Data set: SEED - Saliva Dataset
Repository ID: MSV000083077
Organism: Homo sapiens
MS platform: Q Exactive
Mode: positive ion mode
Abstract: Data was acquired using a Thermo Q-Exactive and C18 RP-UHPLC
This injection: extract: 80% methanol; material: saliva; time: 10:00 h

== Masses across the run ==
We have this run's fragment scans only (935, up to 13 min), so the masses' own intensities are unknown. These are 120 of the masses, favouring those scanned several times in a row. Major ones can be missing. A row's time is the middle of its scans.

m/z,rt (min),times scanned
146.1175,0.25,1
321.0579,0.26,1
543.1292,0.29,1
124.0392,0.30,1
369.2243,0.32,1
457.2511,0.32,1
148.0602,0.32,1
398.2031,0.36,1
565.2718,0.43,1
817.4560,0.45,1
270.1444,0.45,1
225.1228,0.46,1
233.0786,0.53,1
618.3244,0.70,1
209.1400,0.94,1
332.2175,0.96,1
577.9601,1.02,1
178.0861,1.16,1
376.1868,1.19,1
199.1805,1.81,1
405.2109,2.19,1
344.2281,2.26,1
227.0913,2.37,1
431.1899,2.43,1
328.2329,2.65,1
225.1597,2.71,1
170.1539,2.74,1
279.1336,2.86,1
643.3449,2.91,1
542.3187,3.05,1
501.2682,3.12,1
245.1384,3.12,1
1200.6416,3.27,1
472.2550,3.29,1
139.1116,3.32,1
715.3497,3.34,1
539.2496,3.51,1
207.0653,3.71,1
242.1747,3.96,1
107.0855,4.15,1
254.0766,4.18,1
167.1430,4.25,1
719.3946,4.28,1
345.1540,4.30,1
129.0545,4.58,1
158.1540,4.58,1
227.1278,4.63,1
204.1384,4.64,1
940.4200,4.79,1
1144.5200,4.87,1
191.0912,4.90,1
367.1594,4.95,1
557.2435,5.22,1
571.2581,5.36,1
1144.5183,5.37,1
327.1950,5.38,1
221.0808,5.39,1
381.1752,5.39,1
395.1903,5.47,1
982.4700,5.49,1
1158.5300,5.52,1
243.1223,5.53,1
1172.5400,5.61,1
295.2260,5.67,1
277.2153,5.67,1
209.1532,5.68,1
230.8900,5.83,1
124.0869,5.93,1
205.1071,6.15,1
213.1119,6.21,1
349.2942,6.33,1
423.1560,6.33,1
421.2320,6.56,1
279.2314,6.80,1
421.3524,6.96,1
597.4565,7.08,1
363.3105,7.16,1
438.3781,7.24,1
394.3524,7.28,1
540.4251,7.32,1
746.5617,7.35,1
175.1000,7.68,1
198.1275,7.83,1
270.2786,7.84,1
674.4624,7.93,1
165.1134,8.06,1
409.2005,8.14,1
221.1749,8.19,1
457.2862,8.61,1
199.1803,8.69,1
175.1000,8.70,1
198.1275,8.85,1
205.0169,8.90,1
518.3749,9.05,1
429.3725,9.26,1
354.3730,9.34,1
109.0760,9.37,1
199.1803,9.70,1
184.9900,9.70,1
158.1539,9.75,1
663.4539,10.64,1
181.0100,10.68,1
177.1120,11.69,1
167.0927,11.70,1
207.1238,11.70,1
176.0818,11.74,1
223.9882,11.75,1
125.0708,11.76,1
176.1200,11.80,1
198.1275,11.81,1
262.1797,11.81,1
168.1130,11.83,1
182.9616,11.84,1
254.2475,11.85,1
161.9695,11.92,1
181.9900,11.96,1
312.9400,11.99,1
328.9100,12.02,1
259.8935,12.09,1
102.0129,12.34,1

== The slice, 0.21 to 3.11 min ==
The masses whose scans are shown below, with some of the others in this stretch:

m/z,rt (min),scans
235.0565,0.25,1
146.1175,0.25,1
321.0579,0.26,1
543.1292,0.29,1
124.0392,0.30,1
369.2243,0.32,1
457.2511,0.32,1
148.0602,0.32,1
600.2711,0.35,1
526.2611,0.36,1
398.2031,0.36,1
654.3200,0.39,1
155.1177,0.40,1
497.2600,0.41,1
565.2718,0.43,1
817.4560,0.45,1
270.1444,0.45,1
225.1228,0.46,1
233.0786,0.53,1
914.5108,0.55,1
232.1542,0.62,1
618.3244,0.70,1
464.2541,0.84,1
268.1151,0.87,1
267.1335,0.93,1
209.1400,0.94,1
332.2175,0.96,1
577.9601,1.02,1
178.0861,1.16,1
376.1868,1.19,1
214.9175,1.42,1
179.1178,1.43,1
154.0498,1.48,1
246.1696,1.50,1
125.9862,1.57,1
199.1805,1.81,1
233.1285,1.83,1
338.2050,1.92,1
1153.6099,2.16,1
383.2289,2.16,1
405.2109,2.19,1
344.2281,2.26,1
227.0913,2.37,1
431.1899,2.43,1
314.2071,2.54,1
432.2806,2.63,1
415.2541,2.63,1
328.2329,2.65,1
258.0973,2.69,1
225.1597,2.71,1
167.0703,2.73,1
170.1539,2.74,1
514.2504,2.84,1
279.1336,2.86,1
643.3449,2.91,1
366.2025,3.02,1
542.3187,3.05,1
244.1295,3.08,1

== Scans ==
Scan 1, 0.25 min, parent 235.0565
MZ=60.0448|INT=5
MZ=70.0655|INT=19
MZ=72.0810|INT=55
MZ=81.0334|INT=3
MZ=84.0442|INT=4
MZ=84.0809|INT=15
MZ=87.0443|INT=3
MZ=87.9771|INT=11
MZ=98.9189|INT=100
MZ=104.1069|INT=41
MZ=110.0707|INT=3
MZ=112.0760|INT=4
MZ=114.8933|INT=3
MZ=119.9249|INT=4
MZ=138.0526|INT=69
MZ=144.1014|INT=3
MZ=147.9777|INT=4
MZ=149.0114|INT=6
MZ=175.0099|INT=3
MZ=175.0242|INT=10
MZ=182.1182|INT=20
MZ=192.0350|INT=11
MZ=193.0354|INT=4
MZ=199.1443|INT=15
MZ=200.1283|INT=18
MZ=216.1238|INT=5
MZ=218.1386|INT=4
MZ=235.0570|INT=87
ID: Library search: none. No confident formula.

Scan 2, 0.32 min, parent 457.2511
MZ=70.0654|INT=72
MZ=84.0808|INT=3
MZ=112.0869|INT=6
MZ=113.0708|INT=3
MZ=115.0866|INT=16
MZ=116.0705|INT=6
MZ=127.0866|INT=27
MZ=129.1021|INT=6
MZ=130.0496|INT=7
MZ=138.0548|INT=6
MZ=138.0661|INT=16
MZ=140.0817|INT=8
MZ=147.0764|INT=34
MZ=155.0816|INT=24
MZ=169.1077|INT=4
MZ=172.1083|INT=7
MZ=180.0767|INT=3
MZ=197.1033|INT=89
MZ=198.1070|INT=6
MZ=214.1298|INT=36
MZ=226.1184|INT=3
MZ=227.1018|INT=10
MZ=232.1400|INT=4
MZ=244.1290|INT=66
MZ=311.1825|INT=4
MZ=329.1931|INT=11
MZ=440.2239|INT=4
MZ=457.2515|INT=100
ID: Ion C18H33N8O6+, likely [M+H]+ of C18H32N8O6; structure open. (p = 0.97). Class: Polypeptides.
Annotated peaks:
457.2515 precursor
440.2239 C18H30N7O6+ (loss of NH3)
329.1931 C13H25N6O4+
311.1825 C13H23N6O3+
244.1290 C10H18N3O4+
232.1400 C8H18N5O3+
227.1018 C10H15N2O4+
214.1298 C8H16N5O2+
197.1033 C8H13N4O2+
172.1083 C7H14N3O2+
169.1077 C7H13N4O+
155.0816 C7H11N2O2+
147.0764 C5H11N2O3+
140.0817 C6H10N3O+
138.0661 C6H8N3O+
138.0548 C7H8NO2+
130.0496 C5H8NO3+
129.1021 C6H13N2O+
127.0866 C6H11N2O+
116.0705 C5H10NO2+
115.0866 C5H11N2O+
112.0869 C5H10N3+
70.0654 C4H8N+
Chance of each structure for C18H32N8O6 [M+H]+:
N=C(N)NCCCC(NC(=O)CN)C(=O)N1CCCC1C(=O)NC(CCC(N)=O)C(=O)O (in silico), p=0.14
none of these, p=0.86

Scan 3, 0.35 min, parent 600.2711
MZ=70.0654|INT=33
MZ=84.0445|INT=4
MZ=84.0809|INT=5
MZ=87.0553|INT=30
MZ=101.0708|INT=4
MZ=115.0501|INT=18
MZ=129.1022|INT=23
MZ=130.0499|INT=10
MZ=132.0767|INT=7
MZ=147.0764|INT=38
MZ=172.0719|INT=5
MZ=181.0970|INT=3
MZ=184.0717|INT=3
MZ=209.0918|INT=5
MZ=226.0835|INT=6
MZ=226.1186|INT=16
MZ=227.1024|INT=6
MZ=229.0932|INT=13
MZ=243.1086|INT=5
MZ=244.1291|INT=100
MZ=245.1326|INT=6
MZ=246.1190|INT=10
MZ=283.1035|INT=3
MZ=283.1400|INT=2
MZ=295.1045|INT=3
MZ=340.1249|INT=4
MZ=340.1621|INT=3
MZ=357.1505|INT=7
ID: Ion C23H38N9O10+, likely [M+H]+ of C23H37N9O10; structure open. (p = 0.90). Class: Polypeptides.
Annotated peaks:
246.1190 C8H16N5O4+
244.1291 C10H18N3O4+
229.0932 C8H13N4O4+
227.1024 C10H15N2O4+
226.1186 C10H16N3O3+
226.0835 C10H8N7+
209.0918 C10H13N2O3+
172.0719 C6H10N3O3+
147.0764 C5H11N2O3+
132.0767 C4H10N3O2+
130.0499 C5H8NO3+
129.1022 C6H13N2O+
115.0501 C4H7N2O2+
101.0708 C4H9N2O+
87.0553 C3H7N2O+
84.0809 C5H10N+
84.0445 C4H6NO+
70.0654 C4H8N+

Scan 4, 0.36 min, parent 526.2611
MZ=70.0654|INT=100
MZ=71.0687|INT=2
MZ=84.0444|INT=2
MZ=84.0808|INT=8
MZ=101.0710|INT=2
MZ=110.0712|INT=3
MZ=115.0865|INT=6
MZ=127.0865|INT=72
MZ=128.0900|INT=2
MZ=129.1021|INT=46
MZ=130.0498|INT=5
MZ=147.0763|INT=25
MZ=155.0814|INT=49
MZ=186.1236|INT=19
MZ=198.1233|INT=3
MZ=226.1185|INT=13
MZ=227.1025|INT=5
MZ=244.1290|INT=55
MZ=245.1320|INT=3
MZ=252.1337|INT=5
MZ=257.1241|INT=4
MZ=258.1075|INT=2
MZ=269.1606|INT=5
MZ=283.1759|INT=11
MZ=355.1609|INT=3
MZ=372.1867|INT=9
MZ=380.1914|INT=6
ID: Ion C22H36N7O8+, likely [M+H]+ of C22H35N7O8; structure open. (p = 0.99). Class: Polypeptides.
Annotated peaks:
380.1914 C17H26N5O5+
372.1867 C15H26N5O6+
252.1337 C12H18N3O3+
244.1290 C10H18N3O4+
227.1025 C10H15N2O4+
226.1185 C10H16N3O3+
186.1236 C8H16N3O2+
155.0814 C7H11N2O2+
147.0763 C5H11N2O3+
130.0498 C5H8NO3+
129.1021 C6H13N2O+
127.0865 C6H11N2O+
115.0865 C5H11N2O+
84.0808 C5H10N+
70.0654 C4H8N+
Chance of each structure for C22H35N7O8 [M+H]+:
NCC(=O)N1CCCC1C(=O)N1CCCC1C(=O)NC(CCC(N)=O)C(=O)NC(CCC(N)=O)C(=O)O (in silico), p=0.22
none of these, p=0.78

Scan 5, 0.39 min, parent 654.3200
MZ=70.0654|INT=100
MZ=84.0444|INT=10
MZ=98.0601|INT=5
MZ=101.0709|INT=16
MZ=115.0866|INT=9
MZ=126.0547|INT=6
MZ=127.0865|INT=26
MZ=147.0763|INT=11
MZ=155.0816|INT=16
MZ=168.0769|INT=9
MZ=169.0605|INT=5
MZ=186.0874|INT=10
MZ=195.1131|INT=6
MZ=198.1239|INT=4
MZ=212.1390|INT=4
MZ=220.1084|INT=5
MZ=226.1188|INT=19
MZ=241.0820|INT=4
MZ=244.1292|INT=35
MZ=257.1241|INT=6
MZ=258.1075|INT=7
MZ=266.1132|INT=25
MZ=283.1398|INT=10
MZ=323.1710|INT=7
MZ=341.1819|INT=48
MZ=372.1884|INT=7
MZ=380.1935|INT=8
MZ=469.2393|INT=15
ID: Ion C27H44N9O10+, likely [M+H]+ of C27H43N9O10; structure open. (p = 1.00). Class: Polypeptides.
Annotated peaks:
469.2393 C20H33N6O7+
380.1935 C17H26N5O5+
266.1132 C12H16N3O4+
258.1075 C10H16N3O5+
244.1292 C10H18N3O4+
241.0820 C10H13N2O5+
226.1188 C10H16N3O3+
220.1084 C11H14N3O2+
212.1390 C10H18N3O2+
198.1239 C9H16N3O2+
195.1131 C10H15N2O2+
186.0874 C7H12N3O3+
169.0605 C7H9N2O3+
168.0769 C7H10N3O2+
155.0816 C7H11N2O2+
147.0763 C5H11N2O3+
127.0865 C6H11N2O+
126.0547 C6H8NO2+
115.0866 C5H11N2O+
101.0709 C4H9N2O+
98.0601 C5H8NO+
84.0444 C4H6NO+
70.0654 C4H8N+

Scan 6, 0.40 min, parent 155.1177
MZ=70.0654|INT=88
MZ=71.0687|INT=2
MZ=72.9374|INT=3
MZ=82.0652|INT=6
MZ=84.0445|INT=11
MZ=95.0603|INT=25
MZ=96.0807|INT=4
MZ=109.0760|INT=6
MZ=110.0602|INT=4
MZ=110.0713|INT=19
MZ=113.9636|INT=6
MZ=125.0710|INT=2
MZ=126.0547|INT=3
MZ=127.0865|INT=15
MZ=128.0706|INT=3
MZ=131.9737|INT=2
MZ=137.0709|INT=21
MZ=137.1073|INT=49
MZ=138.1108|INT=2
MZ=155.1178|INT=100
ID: Ion formula C8H15N2O+; adduct and structure open. (p = 0.99).
Annotated peaks:
155.1178 precursor
137.1073 C8H13N2+ (loss of H2O)
127.0865 C6H11N2O+ (loss of C2H4)
110.0602 C6H8NO+ (loss of C2H7N)
109.0760 C6H9N2+ (loss of C2H6O)
96.0807 C6H10N+ (loss of C2H5NO)
95.0603 C5H7N2+ (loss of C3H8O)
84.0445 C4H6NO+ (loss of C4H9N)
82.0652 C5H8N+ (loss of C3H7NO)
70.0654 C4H8N+ (loss of C4H7NO)

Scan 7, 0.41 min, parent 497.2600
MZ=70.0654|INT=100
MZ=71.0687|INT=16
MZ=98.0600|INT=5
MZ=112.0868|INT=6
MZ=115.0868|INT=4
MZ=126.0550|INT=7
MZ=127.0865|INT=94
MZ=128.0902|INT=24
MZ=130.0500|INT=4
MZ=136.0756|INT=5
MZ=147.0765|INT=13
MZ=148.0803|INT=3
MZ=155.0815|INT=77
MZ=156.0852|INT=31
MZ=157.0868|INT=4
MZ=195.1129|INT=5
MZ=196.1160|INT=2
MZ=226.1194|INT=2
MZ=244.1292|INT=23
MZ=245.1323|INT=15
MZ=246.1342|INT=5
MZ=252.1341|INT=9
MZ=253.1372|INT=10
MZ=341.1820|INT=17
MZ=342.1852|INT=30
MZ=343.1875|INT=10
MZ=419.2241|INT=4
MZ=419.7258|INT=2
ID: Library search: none. No confident formula. Low-mass fragments fit 155.0815 C7H11N2O2+, 147.0765 C5H11N2O3+, 127.0865 C6H11N2O+, 126.0550 C6H8NO2+, 112.0868 C5H10N3+, 98.0600 C5H8NO+, 70.0654 C4H8N+.

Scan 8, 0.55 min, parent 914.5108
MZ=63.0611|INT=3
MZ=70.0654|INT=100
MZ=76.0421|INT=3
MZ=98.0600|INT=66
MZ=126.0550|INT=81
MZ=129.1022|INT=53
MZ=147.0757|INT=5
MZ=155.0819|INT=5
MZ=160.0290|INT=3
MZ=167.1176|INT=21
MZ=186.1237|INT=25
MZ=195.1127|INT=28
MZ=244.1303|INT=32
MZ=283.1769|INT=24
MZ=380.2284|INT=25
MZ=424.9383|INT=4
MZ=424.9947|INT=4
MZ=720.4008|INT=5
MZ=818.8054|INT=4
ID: Tentative composition C43H68N11O11+. (p = 0.54).
Annotated peaks:
283.1769 C13H23N4O3+
195.1127 C10H15N2O2+
186.1237 C8H16N3O2+
167.1176 C9H15N2O+
155.0819 C7H11N2O2+
147.0757 C5H11N2O3+
129.1022 C6H13N2O+
126.0550 C6H8NO2+
98.0600 C5H8NO+
70.0654 C4H8N+

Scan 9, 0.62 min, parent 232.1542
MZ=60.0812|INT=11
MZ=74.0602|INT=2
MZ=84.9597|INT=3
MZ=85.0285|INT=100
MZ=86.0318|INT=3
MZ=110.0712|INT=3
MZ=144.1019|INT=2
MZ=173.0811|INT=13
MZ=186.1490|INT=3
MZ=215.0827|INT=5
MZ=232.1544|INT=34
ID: [M+H]+ of CAR 4:0, C11H21NO4; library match, given at the level the spectrum supports. Class: acylcarnitine.
Annotated peaks:
232.1544 precursor
173.0811 C8H13O4+ (loss of C3H9N)
144.1019 C7H14NO2+ (loss of C4H8O2)
85.0285 C4H5O2+
60.0812 C3H10N+

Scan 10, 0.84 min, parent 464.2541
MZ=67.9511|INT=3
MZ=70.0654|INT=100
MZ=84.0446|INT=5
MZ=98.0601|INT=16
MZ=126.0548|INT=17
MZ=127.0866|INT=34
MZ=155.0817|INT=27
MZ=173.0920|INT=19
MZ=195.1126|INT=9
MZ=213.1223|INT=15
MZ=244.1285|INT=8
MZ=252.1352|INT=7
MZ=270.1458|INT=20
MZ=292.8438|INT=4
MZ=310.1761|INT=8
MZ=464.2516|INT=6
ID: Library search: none. Ranked ion formulas (unconfirmed): C27H34N3O4+, score 0.74. The first would be C27H33N3O4 as [M+H]+. Under C27H34N3O4+: assigned product ions: 310.1761 C15H24N3O4+, 270.1458 C12H20N3O4+, 252.1352 C12H18N3O3+, 244.1285 C10H18N3O4+, 195.1126 C10H15N2O2+, 173.0920 C7H13N2O3+, 155.0817 C7H11N2O2+, 127.0866 C6H11N2O+, 126.0548 C6H8NO2+, 98.0601 C5H8NO+, 84.0446 C4H6NO+, 70.0654 C4H8N+.

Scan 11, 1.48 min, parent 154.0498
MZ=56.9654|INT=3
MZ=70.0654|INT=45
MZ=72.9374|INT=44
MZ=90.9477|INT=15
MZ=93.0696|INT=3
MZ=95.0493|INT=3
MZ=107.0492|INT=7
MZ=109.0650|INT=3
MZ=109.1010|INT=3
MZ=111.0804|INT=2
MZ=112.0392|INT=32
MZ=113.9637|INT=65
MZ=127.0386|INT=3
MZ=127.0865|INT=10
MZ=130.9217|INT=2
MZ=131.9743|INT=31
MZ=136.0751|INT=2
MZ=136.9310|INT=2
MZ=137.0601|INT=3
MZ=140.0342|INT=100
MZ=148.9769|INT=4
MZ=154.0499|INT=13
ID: Ion C7H8NO3+, likely [M+H]+ of C7H7NO3; structure open. (p = 0.96). Class: Pyridines and derivatives.
Annotated peaks:
154.0499 precursor
140.0342 C6H6NO3+ (loss of CH2)
112.0392 C5H6NO2+ (loss of C2H2O)
70.0654 C4H8N+ (loss of C3O3)
Chance of each structure for C7H7NO3 [M+H]+:
methyl 3-hydroxypyridine-2-carboxylate, COC(=O)c1ncccc1O, p=0.09
methyl 5-hydroxypyridine-2-carboxylate, COC(=O)c1ccc(O)cn1, p=0.06
methyl 4-methylidene-5-oxo-1H-pyrrole-2-carboxylate, C=C1C=C(C(=O)OC)NC1=O, p=0.03
none of these, p=0.82

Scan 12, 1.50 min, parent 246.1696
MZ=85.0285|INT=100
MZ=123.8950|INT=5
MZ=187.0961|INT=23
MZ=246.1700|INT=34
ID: Ion formula C12H24NO4+; adduct and structure open. (p = 0.93).
Annotated peaks:
246.1700 precursor
187.0961 C9H15O4+ (loss of C3H9N)
85.0285 C4H5O2+

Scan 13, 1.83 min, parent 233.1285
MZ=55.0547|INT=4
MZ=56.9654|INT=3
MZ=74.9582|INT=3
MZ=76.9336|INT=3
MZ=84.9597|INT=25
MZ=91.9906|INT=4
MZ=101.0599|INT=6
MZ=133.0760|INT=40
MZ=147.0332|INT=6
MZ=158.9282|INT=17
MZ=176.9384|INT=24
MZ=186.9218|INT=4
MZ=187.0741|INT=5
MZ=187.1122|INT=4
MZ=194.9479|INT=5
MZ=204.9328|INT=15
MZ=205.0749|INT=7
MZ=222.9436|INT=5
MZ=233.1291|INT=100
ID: Tentative composition C13H17N2O2+. This spectrum alone may not be enough to confirm it.

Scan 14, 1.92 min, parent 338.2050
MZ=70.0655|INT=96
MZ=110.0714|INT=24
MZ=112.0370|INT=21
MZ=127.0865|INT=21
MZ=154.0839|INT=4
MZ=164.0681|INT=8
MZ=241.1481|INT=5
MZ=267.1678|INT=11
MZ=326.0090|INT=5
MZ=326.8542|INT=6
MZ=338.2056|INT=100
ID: Ion C15H29N3NaO4+, likely [M+Na]+ of C15H29N3O4; structure open. (p = 0.97).
Annotated peaks:
338.2056 precursor
267.1678 C12H24N2NaO3+ (loss of C3H5NO)
164.0681 C7H11NNaO2+
154.0839 C6H13NNaO2+
127.0865 C6H11N2O+
112.0370 C3H7NNaO2+
110.0714 C5H8N3+
70.0655 C4H8N+

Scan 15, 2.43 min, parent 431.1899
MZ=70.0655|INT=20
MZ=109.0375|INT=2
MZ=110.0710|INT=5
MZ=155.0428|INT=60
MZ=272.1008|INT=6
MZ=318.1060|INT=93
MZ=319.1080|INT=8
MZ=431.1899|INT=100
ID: Ion C19H28N4NaO6+, likely [M+Na]+ of C19H28N4O6; structure open. (p = 0.96). Class: Polypeptides.
Annotated peaks:
431.1899 precursor
318.1060 C13H17N3NaO5+
272.1008 C12H15N3NaO3+
155.0428 C4H8N2NaO3+
110.0710 C5H8N3+
70.0655 C4H8N+

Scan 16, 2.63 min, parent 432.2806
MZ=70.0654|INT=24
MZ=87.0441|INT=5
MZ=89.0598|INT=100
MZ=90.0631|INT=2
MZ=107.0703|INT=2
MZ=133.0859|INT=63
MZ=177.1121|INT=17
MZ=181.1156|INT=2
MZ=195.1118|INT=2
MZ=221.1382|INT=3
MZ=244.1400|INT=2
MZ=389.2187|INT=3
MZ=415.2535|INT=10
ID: Ion formula C18H42NO10+; adduct and structure open. (p = 1.00). Class: Organooxygen compounds.
Annotated peaks:
415.2535 C18H39O10+ (loss of NH3)
177.1121 C8H17O4+
133.0859 C6H13O3+
89.0598 C4H9O2+
87.0441 C4H7O2+

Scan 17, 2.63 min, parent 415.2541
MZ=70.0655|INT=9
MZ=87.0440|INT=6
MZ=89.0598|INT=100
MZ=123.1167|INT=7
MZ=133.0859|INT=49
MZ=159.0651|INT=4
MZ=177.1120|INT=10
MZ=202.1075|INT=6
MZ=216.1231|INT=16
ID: [M+H]+ of C18H38O10, probably Nonaethylene glycol, OCCOCCOCCOCCOCCOCCOCCOCCOCCO. (p = 0.85). Class: Organooxygen compounds.
Annotated peaks:
177.1120 C8H17O4+ (piece *CCOCCOCCOCCO)
133.0859 C6H13O3+ (piece *CCOCCOCCO)
123.1167 C9H15+
89.0598 C4H9O2+ (piece *CCOCCO)
87.0440 C4H7O2+
Chance of each structure for C18H38O10 [M+H]+:
Nonaethylene glycol, OCCOCCOCCOCCOCCOCCOCCOCCOCCO, p=0.85
none of these, p=0.15

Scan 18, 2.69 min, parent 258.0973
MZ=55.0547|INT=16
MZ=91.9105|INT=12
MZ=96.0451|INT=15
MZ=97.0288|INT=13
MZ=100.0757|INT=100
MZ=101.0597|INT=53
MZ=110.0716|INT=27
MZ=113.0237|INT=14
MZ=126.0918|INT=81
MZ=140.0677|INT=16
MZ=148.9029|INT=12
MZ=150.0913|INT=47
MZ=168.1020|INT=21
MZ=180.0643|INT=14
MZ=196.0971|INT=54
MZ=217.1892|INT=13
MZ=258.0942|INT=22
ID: Ion formula C11H16NO6+; adduct and structure open. (p = 0.98).
Annotated peaks:
258.0942 precursor
196.0971 C10H14NO3+ (loss of CH2O3)
168.1020 C9H14NO2+ (loss of C2H2O4)
150.0913 C9H12NO+
126.0918 C7H12NO+
113.0237 C5H5O3+
101.0597 C5H9O2+
100.0757 C5H10NO+
97.0288 C5H5O2+
96.0451 C5H6NO+
55.0547 C4H7+

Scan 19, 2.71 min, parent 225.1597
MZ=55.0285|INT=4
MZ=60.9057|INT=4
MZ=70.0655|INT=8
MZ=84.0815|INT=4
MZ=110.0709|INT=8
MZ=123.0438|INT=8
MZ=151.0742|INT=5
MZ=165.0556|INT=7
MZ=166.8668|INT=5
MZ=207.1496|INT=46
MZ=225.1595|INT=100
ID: Ion formula C12H21N2O2+; adduct and structure open. (p = 0.98).
Annotated peaks:
225.1595 precursor
207.1496 C12H19N2O+ (loss of H2O)
123.0438 C7H7O2+
84.0815 C5H10N+
70.0655 C4H8N+
55.0285 C2H3N2+

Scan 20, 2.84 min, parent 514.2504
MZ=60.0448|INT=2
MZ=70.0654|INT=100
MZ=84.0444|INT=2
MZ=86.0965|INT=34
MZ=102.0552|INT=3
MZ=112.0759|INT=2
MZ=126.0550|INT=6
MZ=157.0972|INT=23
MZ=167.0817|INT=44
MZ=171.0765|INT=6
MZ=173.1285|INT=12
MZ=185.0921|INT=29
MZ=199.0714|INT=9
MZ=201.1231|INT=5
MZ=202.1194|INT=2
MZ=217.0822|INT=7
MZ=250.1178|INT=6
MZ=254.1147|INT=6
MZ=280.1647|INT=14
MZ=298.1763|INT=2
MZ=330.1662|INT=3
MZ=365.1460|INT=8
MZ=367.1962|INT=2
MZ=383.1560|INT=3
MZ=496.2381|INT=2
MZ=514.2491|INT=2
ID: Ion C22H36N5O9+, likely [M+H]+ of C22H35N5O9; structure open. (p = 0.98). Class: Carboxylic acids and derivatives.
Annotated peaks:
514.2491 precursor
365.1460 C16H21N4O6+
280.1647 C14H22N3O3+
250.1178 C12H16N3O3+
217.0822 C8H13N2O5+
201.1231 C9H17N2O3+
199.0714 C8H11N2O4+
185.0921 C8H13N2O3+
173.1285 C8H17N2O2+
171.0765 C7H11N2O3+
167.0817 C8H11N2O2+
157.0972 C7H13N2O2+
126.0550 C6H8NO2+
86.0965 C5H12N+
70.0654 C4H8N+

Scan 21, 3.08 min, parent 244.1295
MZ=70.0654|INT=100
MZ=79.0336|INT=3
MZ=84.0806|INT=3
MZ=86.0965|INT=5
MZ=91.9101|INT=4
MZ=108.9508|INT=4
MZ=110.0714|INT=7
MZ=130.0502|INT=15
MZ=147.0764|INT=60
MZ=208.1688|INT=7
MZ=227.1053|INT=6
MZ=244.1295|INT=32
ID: Likely Pro-Gln, NC(=O)CCC(NC(=O)C1CCCN1)C(=O)O or a close isomer (C10H17N3O4, [M+H]+). (p = 0.82). Class: Carboxylic acids and derivatives.
Annotated peaks:
244.1295 precursor
147.0764 C5H11N2O3+ (loss of C5H7NO)
130.0502 C5H8NO3+
110.0714 C5H8N3+
86.0965 C5H12N+
70.0654 C4H8N+

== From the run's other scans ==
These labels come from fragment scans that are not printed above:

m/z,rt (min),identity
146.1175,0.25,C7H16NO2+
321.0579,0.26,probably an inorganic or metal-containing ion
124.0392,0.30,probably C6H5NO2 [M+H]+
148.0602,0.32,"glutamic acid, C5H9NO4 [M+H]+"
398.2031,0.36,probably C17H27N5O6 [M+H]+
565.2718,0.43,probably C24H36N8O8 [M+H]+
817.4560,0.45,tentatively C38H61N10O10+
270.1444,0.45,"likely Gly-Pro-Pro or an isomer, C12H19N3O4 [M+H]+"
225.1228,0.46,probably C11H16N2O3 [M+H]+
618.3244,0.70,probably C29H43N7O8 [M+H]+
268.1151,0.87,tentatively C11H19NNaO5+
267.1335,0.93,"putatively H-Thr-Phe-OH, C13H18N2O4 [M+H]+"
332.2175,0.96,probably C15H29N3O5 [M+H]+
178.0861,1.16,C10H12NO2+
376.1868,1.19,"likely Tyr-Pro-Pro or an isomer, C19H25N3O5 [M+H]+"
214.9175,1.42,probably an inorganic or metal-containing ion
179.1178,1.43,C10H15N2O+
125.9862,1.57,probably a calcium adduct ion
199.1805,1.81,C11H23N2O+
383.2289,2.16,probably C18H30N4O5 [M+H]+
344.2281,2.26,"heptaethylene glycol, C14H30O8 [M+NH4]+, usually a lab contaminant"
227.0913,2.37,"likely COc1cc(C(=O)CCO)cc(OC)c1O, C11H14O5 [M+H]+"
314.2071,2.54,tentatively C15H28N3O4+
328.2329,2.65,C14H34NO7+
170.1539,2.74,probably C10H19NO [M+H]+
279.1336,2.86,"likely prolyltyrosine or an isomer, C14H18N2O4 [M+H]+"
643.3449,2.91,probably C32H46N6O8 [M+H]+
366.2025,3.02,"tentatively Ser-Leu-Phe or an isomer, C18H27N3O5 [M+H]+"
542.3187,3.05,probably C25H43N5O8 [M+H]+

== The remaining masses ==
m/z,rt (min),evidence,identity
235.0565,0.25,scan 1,unlabelled
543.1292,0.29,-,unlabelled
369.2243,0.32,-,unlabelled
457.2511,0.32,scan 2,probably C18H32N8O6 [M+H]+
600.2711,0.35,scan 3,probably C23H37N9O10 [M+H]+
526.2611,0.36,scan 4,probably C22H35N7O8 [M+H]+
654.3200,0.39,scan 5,probably C27H43N9O10 [M+H]+
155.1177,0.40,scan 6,C8H15N2O+
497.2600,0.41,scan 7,unlabelled
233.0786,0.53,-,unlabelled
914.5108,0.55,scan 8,tentatively C43H68N11O11+
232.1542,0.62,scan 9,"putatively CAR 4:0, C11H21NO4 [M+H]+"
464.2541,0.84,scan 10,unlabelled
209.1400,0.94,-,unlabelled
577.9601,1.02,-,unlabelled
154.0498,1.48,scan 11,probably C7H7NO3 [M+H]+
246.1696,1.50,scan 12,C12H24NO4+
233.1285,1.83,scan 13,tentatively C13H17N2O2+
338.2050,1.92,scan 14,probably C15H29N3O4 [M+Na]+
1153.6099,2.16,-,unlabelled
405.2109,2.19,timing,probably [M+Na]+ of the molecule that gives 383.2289 (C18H30N4O5)
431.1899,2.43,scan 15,probably C19H28N4O6 [M+Na]+
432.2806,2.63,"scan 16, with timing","probably [M+NH4]+ of the molecule that gives 415.2541 (likely Nonaethylene glycol), usually a lab contaminant"
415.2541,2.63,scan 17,"likely Nonaethylene glycol, C18H38O10 [M+H]+, usually a lab contaminant"
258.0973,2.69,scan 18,C11H16NO6+
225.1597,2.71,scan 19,C12H21N2O2+
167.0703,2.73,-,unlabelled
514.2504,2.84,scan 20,probably C22H35N5O9 [M+H]+
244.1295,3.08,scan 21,"likely Pro-Gln or an isomer, C10H17N3O4 [M+H]+"

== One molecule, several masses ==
- At 2.16 min, 2 masses probably come from one molecule, C18H30N4O5: 383.2289 [M+H]+ and 405.2109 [M+Na]+.
- At 2.63 min, 2 masses probably come from one molecule, likely Nonaethylene glycol (C18H38O10), usually a lab contaminant: 415.2541 [M+H]+ and 432.2806 [M+NH4]+.